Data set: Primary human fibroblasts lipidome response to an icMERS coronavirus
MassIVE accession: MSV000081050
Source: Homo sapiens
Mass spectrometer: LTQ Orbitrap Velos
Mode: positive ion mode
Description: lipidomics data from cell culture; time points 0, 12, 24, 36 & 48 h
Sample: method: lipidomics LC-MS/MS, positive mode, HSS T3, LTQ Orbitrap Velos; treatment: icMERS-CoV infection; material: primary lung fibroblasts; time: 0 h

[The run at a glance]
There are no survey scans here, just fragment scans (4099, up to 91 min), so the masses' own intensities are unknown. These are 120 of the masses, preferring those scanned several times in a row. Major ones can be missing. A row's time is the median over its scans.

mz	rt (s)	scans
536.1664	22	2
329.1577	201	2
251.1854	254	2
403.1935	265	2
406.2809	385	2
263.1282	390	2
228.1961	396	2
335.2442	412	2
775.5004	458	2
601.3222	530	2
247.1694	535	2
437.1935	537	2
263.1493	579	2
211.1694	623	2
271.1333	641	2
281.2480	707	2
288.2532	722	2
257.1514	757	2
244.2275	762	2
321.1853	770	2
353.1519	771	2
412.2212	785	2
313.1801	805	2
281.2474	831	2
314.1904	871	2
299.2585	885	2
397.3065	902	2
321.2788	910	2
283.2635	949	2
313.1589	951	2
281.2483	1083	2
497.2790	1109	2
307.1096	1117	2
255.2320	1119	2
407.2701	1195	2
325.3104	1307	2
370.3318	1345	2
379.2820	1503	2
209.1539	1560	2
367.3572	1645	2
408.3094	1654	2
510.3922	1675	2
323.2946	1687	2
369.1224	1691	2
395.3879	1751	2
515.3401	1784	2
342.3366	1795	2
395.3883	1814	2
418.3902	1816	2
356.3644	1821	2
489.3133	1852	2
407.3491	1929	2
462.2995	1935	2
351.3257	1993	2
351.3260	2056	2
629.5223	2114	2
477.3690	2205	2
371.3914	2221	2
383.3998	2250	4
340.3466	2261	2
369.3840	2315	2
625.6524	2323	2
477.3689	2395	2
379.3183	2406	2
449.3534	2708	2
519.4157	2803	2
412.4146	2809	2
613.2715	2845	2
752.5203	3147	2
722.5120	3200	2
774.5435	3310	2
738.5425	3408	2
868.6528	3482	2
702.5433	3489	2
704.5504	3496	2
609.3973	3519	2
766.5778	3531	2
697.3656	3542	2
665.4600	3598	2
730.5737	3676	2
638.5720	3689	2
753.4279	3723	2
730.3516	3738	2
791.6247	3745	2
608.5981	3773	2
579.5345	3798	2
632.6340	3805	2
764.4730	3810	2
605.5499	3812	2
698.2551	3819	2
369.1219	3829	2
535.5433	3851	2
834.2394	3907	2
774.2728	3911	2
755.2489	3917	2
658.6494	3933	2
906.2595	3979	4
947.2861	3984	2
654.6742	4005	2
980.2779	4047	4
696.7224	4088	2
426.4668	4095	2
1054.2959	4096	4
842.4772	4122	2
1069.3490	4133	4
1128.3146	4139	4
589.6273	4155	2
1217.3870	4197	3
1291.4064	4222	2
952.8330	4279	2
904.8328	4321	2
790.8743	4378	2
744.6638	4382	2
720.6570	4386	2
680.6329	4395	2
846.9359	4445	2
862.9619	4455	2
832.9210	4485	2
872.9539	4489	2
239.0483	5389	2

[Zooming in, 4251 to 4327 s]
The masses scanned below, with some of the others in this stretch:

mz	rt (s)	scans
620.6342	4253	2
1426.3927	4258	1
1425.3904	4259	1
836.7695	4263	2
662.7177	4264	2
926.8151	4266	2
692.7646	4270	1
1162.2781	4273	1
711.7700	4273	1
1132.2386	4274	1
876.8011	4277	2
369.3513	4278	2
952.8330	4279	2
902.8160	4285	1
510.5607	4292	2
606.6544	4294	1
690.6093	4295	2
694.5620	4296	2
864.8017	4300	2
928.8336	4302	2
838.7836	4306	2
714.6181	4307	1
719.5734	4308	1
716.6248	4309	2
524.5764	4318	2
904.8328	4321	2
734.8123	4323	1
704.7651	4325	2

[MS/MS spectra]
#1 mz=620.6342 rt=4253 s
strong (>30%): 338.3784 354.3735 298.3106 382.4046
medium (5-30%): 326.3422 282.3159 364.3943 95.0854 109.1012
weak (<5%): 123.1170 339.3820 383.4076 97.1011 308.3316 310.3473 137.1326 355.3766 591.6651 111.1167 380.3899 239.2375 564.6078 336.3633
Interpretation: Ion formula C41H82NO2+; adduct and structure open. Confidence 0.97.

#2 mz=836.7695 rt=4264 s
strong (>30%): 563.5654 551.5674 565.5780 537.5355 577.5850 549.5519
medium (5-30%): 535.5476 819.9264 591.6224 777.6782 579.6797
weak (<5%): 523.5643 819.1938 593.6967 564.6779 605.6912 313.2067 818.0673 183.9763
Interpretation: Ion formula C52H102NO6+; adduct and structure open. A better scan would help confirm this.

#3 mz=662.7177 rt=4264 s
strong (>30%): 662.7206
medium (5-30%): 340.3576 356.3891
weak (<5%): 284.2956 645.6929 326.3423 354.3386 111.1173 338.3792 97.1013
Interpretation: Ion formula probably C45H92NO+. Confidence 0.67.

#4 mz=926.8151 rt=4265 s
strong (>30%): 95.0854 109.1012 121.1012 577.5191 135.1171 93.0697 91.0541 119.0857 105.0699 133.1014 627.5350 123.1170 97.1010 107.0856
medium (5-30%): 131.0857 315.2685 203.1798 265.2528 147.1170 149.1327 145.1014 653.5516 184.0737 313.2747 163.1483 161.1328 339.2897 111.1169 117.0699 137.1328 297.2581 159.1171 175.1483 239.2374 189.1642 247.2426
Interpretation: Assigned ions: 577.5191 C37H69O4+, 135.1171 C10H15+, 121.1012 C9H13+, 109.1012 C8H13+, 95.0854 C7H11+, 93.0697 C7H9+. triacylglycerol; TG 56:5; C59H104O6; [M+NH4]+.

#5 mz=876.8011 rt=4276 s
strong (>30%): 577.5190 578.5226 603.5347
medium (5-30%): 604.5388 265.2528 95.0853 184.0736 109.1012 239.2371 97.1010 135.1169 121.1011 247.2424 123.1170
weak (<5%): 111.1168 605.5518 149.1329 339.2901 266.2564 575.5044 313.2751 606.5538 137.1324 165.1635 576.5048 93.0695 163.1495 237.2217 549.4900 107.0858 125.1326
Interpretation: Fragment formulas: 603.5347 C39H71O4+, 577.5190 C37H69O4+, 265.2528 C18H33O+, 239.2371 C16H31O+, 109.1012 C8H13+, 95.0853 C7H11+. triacylglycerol; TG 52:2; C55H102O6; [M+NH4]+.

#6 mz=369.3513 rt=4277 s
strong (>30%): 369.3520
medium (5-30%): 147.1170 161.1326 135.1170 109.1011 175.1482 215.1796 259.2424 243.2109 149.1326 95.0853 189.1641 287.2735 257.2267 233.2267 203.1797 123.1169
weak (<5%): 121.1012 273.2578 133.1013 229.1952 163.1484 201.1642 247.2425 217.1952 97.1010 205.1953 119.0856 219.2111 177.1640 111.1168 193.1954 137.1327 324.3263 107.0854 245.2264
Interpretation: Assigned product ions: 161.1326 C12H17+, 147.1170 C11H15+, 135.1170 C10H15+, 109.1011 C8H13+. Ion formula C27H45+; adduct and structure open. Confidence 1.00. Class: Steroids and steroid derivatives.

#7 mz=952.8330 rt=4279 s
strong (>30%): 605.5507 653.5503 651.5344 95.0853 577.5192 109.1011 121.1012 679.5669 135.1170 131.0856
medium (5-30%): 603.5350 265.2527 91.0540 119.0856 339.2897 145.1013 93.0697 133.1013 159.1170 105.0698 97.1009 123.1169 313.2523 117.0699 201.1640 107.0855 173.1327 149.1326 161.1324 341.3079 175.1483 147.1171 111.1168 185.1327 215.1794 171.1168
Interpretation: Lipid: TG 58:6 (C61H106O6, [M+NH4]+).

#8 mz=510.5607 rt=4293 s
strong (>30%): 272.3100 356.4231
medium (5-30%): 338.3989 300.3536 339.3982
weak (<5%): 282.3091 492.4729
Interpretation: Ion formula C34H72NO+; adduct and structure open. A better scan would help confirm this. Some main peaks are unassigned, so the spectrum may be mixed.

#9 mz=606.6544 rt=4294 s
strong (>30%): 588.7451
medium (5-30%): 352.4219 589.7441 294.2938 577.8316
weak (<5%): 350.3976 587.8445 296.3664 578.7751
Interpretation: Likely inorganic or metal-containing ion. A better scan would help confirm this. Confidence 0.78.

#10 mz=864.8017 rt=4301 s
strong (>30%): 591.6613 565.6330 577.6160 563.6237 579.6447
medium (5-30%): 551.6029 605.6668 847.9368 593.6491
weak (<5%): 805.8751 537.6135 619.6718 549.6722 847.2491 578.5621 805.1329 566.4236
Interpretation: Ion formula probably C54H106NO6+. A better scan would help confirm this.

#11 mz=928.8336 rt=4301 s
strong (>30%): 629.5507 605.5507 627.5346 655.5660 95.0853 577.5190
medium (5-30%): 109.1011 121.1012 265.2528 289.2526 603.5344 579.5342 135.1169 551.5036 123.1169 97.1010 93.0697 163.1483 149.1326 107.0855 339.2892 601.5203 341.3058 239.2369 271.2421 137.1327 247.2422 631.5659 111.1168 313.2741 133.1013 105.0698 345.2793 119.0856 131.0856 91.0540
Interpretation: Lipid: TG 56:4 (C59H106O6, [M+NH4]+).

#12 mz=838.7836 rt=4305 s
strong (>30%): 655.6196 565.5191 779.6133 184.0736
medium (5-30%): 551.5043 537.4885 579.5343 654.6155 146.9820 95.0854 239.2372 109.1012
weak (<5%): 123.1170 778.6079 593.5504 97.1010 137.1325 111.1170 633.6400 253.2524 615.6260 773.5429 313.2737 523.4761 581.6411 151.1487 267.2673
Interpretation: Lipid: TG 49:0 (C52H100O6, [M+NH4]+).

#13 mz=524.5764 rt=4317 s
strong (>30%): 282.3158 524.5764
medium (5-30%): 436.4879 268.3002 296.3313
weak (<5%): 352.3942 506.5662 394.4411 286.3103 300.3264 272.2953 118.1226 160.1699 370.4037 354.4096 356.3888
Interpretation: Likely formula C35H74NO ([M]+, ion C35H74NO+). Confidence 0.76. Class: Organonitrogen compounds.

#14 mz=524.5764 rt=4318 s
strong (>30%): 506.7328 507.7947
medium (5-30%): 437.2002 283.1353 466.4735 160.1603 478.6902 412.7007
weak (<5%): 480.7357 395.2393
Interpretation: Ion formula C35H74NO+; adduct and structure open. A better scan would help confirm this.

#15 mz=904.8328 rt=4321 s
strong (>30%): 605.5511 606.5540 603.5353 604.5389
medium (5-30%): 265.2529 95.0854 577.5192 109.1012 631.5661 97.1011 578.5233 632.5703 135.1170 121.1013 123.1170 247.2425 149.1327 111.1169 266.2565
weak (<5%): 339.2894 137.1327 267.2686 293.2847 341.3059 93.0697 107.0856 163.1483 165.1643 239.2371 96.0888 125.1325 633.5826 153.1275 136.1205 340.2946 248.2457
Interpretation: Level 3: TG 54:2 | C57H106O6 | [M+NH4]+.

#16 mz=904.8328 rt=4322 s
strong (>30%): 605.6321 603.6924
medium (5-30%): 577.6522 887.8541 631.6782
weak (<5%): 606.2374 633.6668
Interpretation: Ion formula probably C57H110NO6+.

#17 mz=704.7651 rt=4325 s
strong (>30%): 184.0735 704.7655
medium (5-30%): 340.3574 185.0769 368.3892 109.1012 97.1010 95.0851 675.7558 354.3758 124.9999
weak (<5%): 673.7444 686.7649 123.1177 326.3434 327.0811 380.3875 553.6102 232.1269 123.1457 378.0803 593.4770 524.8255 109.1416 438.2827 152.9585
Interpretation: Fragments with one fitting formula: 109.1012 C8H13+, 97.1010 C7H13+, 95.0851 C7H11+.

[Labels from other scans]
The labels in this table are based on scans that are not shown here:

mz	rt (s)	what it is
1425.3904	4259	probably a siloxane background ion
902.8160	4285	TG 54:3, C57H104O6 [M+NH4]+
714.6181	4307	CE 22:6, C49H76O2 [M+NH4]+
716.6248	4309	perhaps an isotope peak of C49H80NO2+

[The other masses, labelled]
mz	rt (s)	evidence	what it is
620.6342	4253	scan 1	C41H82NO2+
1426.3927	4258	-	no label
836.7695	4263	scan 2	probably C52H102NO6+
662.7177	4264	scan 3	tentatively C45H92NO+
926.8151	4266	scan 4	TG 56:5, C59H104O6 [M+NH4]+
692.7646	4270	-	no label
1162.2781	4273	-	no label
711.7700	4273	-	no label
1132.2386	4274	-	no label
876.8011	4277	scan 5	TG 52:2, C55H102O6 [M+NH4]+
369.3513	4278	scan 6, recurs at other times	C27H45+ (perhaps background, or a peak's tail)
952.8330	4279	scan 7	TG 58:6, C61H106O6 [M+NH4]+
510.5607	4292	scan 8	probably C34H72NO+ (the spectrum may be mixed)
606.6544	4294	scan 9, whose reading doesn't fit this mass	no label
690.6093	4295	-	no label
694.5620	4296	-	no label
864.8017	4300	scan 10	tentatively C54H106NO6+
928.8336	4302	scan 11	TG 56:4, C59H106O6 [M+NH4]+
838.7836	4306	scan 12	TG 49:0, C52H100O6 [M+NH4]+
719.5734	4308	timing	probably [M+Na]+ of the molecule that gives 714.6181 (CE 22:6)
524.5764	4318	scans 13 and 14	probably C35H74NO [M]+
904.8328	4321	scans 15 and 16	TG 54:2, C57H106O6 [M+NH4]+
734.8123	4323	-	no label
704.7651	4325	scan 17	no label

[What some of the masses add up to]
- At 4307 s, 2 masses probably come from one molecule, CE 22:6 (C49H76O2): 714.6181 [M+NH4]+ and 719.5734 [M+Na]+.